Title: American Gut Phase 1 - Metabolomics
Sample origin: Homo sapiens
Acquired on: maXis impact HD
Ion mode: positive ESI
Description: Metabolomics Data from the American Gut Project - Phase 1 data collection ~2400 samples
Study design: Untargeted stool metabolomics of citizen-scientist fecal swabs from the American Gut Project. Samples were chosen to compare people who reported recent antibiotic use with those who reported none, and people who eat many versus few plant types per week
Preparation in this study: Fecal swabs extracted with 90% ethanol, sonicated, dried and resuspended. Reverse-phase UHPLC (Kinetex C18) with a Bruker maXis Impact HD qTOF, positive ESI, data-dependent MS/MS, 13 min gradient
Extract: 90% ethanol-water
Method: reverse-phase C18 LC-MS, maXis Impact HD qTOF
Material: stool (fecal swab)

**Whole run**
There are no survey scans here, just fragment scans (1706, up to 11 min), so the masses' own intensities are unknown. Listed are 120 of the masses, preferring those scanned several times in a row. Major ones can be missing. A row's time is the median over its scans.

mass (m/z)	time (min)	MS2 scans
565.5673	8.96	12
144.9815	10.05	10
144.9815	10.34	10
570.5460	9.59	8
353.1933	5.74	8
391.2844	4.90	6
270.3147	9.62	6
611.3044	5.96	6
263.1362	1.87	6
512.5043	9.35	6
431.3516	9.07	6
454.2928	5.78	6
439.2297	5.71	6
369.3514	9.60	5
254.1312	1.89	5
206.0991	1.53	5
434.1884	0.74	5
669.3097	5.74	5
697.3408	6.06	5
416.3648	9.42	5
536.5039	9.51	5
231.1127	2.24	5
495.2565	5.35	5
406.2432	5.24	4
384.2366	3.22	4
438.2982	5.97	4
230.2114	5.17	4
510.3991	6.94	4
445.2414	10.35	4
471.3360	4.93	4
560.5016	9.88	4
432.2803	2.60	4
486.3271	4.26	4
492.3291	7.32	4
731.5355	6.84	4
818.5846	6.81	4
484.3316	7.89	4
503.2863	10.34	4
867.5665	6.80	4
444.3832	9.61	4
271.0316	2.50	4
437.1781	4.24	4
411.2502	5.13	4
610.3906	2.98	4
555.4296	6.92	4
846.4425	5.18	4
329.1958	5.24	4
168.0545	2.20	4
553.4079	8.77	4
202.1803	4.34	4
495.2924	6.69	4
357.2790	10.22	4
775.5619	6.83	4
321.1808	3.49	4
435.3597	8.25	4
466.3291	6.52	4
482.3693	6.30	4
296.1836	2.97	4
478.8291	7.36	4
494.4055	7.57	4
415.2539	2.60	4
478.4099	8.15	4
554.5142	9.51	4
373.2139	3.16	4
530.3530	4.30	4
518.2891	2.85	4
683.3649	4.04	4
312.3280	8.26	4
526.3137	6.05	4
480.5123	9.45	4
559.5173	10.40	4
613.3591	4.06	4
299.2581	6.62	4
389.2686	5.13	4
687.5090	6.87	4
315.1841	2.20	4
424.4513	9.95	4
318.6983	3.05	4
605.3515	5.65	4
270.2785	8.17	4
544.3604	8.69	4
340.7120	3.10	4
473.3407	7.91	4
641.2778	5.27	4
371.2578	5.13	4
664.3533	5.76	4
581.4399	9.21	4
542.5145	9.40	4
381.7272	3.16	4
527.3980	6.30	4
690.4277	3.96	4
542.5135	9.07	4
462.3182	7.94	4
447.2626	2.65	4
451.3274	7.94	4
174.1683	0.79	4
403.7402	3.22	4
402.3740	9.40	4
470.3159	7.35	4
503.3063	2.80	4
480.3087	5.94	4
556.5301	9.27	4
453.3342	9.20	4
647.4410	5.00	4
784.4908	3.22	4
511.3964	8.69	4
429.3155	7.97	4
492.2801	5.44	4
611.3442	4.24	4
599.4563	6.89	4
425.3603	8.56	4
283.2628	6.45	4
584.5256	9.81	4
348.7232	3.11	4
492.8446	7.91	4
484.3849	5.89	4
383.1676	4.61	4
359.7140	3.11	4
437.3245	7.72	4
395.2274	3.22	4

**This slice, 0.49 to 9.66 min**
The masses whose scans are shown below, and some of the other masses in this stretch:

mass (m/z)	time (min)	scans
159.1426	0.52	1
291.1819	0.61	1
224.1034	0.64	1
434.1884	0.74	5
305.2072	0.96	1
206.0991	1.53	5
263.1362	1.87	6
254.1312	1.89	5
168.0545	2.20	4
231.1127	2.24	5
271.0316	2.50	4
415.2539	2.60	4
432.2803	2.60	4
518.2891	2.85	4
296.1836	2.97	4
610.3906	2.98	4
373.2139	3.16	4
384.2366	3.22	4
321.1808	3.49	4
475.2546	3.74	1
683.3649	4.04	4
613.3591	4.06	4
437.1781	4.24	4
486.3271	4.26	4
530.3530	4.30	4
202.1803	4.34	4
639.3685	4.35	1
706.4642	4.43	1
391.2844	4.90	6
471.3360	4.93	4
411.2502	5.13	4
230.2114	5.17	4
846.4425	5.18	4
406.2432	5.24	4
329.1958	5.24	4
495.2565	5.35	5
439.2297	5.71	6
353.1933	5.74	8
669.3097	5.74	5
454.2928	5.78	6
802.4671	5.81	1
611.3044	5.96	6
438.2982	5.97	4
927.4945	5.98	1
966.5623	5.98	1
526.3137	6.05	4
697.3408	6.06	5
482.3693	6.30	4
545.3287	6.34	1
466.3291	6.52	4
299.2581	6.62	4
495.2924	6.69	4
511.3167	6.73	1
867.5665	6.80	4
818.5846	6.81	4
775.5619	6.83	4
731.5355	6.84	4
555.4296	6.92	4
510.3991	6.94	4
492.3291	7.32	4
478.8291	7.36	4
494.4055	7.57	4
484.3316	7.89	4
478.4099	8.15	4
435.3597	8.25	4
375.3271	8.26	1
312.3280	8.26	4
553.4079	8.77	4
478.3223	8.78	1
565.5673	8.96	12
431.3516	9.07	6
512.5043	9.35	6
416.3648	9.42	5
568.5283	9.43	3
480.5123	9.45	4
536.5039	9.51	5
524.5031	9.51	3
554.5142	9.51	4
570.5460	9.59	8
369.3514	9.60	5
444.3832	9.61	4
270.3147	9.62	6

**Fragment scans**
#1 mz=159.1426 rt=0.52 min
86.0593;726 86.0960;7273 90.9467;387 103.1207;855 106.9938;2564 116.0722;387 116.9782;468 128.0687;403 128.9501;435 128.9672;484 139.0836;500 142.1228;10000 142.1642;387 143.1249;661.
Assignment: Formula: undetermined. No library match.

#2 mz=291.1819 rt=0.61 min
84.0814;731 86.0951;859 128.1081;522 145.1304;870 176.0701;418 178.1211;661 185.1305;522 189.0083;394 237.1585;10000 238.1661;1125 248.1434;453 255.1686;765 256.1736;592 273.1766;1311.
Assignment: By mass alone: 84.0814 C5H10N+. Formula candidates: C15H23N4O2+ 0.09. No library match.

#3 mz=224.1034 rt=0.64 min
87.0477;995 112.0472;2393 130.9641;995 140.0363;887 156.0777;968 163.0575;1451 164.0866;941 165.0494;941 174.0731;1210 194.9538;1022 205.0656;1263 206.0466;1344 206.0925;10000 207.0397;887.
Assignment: Ion formula C10H14N3O3+; adduct and structure open. A better scan would help confirm this.
Fragment ions:
206.0925 C10H12N3O2+

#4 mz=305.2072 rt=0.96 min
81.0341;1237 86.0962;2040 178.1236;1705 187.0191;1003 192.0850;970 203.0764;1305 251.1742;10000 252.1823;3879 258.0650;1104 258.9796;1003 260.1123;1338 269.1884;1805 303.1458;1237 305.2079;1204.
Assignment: Mass differences fit 3 H2O to 251.1742. By mass alone: 86.0962 C5H12N+, 81.0341 C5H5O+. Commonly read as 86.0962 (leucine or isoleucine immonium), though other structures fit. Formula candidates: C14H29N2O5+ 0.09. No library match.

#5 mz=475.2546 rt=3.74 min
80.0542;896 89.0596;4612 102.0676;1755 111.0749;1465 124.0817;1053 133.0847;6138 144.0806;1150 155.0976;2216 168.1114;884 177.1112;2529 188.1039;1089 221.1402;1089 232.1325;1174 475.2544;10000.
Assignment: By mass alone: 144.0806 C10H10N+, 89.0596 C4H9O2+. Commonly read as 89.0596 (polyethylene glycol unit), though other structures fit. Formula: undetermined. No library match.

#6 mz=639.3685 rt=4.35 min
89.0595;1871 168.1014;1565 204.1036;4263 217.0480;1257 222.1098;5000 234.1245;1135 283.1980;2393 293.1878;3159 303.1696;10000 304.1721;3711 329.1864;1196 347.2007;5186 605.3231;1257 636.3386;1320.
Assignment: By mass alone: 89.0595 C4H9O2+. Commonly read as 89.0595 (polyethylene glycol unit), though other structures fit. Formula: undetermined. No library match.

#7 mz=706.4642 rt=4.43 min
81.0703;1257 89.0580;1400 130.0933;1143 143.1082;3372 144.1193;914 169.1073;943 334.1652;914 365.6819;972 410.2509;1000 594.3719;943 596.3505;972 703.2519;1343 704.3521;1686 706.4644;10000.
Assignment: By mass alone: 169.1073 C7H13N4O+, 81.0703 C6H9+. Formula: undetermined. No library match.

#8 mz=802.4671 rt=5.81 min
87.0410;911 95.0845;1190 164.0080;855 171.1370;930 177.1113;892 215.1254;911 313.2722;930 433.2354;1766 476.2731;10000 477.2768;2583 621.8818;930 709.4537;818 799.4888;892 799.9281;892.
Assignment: By mass alone: 95.0845 C7H11+. Formula: undetermined. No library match.

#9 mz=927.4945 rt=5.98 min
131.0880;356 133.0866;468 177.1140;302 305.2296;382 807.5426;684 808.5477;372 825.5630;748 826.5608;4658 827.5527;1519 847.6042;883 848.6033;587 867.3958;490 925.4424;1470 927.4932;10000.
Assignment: By mass alone: 133.0866 C6H13O3+. Formula: undetermined. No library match.

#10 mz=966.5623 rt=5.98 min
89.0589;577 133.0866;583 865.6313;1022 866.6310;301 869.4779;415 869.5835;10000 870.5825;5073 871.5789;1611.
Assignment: By mass alone: 133.0866 C6H13O3+, 89.0589 C4H9O2+. Formula: undetermined. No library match.

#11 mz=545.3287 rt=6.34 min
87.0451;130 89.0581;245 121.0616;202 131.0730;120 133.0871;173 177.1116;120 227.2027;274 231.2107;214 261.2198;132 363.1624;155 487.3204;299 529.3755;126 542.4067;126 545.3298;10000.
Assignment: Best ion formula, uncertain: C26H50NaO10+.

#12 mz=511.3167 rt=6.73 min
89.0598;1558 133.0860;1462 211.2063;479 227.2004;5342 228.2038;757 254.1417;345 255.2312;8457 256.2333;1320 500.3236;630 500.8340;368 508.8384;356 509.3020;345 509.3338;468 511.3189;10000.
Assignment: By mass alone: 133.0860 C6H13O3+, 89.0598 C4H9O2+. Commonly read as 133.0860 (polyethylene glycol unit), 89.0598 (polyethylene glycol unit), though other structures fit. Formula: undetermined. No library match.

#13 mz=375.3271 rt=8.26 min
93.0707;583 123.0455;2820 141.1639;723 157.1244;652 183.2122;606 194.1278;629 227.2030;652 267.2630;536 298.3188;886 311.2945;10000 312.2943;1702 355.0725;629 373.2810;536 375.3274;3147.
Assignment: By mass alone: 141.1639 C10H21+, 93.0707 C7H9+. Formula candidates: C25H43O2+ 0.26. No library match.

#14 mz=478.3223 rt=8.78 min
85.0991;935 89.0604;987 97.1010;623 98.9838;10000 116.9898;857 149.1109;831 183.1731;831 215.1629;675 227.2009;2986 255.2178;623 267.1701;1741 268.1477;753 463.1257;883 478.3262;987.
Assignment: By mass alone: 97.1010 C7H13+, 89.0604 C4H9O2+. Formula: undetermined. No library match.

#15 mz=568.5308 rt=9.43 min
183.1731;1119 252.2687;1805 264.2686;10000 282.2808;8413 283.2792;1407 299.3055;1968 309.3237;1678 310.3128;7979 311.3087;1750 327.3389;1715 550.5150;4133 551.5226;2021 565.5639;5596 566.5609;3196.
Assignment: C35H70NO4+; most likely C35H69NO4 as [M+H]+. No structure assigned.

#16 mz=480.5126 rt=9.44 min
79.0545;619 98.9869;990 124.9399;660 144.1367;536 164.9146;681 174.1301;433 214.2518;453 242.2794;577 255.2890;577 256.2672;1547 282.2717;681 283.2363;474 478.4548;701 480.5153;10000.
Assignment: Best ion formula, uncertain: C32H66NO+.

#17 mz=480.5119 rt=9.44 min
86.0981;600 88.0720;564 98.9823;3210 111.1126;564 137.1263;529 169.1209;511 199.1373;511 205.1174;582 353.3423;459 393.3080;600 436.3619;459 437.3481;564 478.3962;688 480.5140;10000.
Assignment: Best ion formula, uncertain: C32H66NO+. A better scan would help confirm this.

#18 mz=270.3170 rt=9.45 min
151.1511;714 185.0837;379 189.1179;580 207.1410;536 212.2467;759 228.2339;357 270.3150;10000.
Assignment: Best ion formula, uncertain: C18H40N+. A better scan would help confirm this.

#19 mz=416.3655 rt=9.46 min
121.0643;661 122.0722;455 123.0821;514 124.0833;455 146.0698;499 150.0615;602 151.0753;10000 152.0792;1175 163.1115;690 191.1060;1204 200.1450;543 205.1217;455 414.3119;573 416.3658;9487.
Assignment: Formula candidates: C24H51NO2P+ 0.10. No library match.

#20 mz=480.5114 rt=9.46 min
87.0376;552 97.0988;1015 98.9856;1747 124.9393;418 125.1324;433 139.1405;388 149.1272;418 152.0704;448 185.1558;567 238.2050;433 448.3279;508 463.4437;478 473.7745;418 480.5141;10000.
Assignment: Best ion formula, uncertain: C32H66NO+. A better scan would help confirm this.

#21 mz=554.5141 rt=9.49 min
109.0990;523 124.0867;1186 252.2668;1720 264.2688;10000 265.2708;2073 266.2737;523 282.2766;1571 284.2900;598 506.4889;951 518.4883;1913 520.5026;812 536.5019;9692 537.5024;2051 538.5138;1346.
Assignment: C34H68NO4+; most likely C34H67NO4 as [M+H]+. No structure assigned. A better scan would help confirm this.
Fragment ions:
252.2668 C17H34N+
264.2688 C18H34N+
536.5019 C34H66NO3+

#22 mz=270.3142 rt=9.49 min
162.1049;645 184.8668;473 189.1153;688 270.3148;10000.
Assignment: Best ion formula, uncertain: C18H40N+. A better scan would help confirm this.

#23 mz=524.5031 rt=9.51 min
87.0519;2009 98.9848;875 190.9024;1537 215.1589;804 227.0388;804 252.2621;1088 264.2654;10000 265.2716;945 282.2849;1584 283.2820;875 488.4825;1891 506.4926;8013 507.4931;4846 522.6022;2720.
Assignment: Ion formula C33H66NO3+; adduct and structure open. Much of the strong signal is not assigned to this ion.

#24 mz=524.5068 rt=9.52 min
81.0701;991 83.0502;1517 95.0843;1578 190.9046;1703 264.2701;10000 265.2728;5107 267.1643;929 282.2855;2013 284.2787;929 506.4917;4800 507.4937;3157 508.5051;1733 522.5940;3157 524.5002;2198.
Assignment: Ion formula C33H66NO3+; adduct and structure open. A better scan would help confirm this.

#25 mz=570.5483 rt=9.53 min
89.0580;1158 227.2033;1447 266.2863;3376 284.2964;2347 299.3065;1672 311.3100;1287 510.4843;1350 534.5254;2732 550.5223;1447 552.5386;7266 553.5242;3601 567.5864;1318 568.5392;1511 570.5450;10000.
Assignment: Ion formula C35H72NO4+; adduct and structure open. A better scan would help confirm this.

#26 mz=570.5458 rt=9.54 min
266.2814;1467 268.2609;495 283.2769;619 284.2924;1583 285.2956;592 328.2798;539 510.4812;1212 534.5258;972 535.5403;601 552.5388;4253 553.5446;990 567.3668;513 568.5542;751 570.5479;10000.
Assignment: Ion formula C35H72NO4+; adduct and structure open.

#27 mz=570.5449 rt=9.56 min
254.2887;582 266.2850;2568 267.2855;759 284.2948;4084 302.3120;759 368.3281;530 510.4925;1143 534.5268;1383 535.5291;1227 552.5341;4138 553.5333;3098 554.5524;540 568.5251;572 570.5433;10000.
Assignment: Probably Cer 35:0;O3, C35H71NO4, as [M+H]+.
Fragment ions:
266.2850 C18H36N+
284.2948 C18H38NO+
552.5341 C35H70NO3+
570.5433 precursor

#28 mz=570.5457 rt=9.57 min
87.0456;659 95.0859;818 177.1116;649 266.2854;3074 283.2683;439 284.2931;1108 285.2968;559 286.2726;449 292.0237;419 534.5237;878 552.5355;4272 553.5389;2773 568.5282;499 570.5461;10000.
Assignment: Probably Cer 35:0;O3, C35H71NO4, as [M+H]+.
Fragment ions:
95.0859 C7H11+
284.2931 C18H38NO+
286.2726 C17H36NO2+
534.5237 C35H68NO2+
552.5355 C35H70NO3+
570.5461 precursor

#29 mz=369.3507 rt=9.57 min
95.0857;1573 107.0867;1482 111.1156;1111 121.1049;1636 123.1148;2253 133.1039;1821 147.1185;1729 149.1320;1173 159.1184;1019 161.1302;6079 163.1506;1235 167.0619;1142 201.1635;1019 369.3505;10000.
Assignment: Ion formula C27H45+; adduct and structure open. May be an in-source fragment.

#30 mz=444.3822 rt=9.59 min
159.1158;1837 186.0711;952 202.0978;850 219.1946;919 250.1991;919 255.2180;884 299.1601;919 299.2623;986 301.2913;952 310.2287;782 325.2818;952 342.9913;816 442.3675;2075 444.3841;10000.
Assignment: Best ion formula, uncertain: C29H50NO2+. A better scan would help confirm this.

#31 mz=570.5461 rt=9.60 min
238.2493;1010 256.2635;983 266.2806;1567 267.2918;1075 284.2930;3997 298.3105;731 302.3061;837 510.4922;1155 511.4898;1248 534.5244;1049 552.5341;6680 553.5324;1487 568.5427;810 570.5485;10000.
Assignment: A weak lead: Cer 35:0;O3, C35H71NO4, [M+H]+.
Fragment ions:
256.2635 C16H34NO+
284.2930 C18H38NO+
298.3105 C19H40NO+
302.3061 C18H40NO2+
534.5244 C35H68NO2+
552.5341 C35H70NO3+
570.5485 precursor

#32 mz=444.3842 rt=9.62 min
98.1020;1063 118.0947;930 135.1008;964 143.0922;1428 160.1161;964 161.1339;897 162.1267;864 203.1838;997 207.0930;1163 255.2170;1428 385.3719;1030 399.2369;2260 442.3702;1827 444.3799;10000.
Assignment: Best ion formula, uncertain: C29H50NO2+. A better scan would help confirm this.

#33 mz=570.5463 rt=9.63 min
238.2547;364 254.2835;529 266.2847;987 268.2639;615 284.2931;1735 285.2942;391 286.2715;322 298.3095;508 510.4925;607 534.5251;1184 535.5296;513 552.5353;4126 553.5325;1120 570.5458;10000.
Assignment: A weak lead: Cer 35:0;O3, C35H71NO4, [M+H]+.
Fragment ions:
254.2835 C17H36N+
266.2847 C18H36N+
268.2639 C17H34NO+
284.2931 C18H38NO+
298.3095 C19H40NO+
534.5251 C35H68NO2+
552.5353 C35H70NO3+
570.5458 precursor

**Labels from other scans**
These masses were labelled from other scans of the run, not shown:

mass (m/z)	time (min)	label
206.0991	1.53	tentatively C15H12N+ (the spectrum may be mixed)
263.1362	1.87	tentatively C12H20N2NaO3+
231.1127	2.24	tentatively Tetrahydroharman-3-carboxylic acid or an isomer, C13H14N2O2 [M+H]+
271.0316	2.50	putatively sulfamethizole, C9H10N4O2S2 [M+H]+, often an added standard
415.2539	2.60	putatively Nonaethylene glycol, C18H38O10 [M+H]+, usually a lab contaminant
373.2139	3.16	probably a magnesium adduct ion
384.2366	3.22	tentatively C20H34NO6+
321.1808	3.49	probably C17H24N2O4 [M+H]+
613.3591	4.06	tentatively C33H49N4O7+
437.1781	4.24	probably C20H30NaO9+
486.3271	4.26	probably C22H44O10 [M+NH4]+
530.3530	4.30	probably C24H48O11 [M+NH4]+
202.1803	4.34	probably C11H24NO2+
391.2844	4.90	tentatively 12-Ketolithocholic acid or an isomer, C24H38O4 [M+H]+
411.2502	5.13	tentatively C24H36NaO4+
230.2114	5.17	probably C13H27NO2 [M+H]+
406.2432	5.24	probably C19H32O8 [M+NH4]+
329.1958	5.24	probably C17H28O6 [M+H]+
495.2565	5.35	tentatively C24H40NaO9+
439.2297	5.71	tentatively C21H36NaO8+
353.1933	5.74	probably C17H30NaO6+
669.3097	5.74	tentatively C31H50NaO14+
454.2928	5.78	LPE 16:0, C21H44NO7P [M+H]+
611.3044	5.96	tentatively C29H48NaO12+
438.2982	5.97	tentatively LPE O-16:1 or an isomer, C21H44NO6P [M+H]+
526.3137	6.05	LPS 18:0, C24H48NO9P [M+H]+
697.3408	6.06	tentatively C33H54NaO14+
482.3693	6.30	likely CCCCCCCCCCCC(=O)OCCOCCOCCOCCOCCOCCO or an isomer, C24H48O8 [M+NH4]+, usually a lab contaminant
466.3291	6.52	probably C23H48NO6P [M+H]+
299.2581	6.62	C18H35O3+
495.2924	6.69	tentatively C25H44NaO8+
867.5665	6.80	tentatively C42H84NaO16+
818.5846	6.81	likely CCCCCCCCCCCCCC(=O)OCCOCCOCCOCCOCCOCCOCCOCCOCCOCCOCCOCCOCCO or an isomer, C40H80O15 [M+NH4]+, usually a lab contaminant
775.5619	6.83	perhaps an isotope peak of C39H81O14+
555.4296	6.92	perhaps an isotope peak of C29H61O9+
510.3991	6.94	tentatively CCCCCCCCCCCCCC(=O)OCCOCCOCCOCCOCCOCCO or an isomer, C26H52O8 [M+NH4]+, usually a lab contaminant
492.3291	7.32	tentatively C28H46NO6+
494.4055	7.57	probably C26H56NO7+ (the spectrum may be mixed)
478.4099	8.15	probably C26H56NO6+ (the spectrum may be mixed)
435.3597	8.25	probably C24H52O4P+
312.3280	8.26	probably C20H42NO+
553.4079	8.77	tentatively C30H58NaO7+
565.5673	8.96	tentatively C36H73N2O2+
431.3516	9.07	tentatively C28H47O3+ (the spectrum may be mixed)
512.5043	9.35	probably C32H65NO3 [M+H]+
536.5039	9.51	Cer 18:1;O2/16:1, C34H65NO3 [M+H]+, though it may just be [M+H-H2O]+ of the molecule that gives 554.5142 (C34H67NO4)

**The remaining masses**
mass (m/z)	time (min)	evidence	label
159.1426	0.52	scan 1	unassigned
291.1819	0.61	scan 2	unassigned
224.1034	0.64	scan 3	probably C10H14N3O3+
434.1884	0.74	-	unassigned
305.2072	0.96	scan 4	unassigned
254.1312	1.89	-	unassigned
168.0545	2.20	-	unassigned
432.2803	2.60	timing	probably [M+NH4]+ of the molecule that gives 415.2539 (putatively Nonaethylene glycol), usually a lab contaminant
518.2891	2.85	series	probably an ethoxylated polymer, in a series with steps of C2H4O
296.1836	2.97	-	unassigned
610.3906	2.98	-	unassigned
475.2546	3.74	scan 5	unassigned
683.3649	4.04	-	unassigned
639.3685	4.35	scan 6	unassigned
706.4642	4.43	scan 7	unassigned
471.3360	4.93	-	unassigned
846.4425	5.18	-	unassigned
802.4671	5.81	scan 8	unassigned
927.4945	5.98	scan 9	unassigned
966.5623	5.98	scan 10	unassigned
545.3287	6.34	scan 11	tentatively C26H50NaO10+
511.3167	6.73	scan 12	unassigned
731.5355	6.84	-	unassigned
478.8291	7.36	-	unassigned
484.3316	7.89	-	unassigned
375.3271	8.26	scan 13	unassigned
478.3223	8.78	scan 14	unassigned
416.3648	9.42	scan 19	unassigned
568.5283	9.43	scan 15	probably C35H69NO4 [M+H]+
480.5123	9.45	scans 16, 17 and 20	tentatively C32H66NO+
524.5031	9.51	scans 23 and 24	probably C33H66NO3+ (the spectrum may be mixed)
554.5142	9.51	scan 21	probably C34H67NO4 [M+H]+
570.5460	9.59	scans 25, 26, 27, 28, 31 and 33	likely Cer 35:0;O3, C35H71NO4 [M+H]+
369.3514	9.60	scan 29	probably C27H45+
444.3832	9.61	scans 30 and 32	tentatively C29H50NO2+
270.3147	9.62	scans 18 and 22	tentatively C18H40N+

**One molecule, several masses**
- At 2.60 min, 2 masses probably come from one molecule, putatively Nonaethylene glycol (C18H38O10), usually a lab contaminant: 415.2539 [M+H]+ and 432.2803 [M+NH4]+.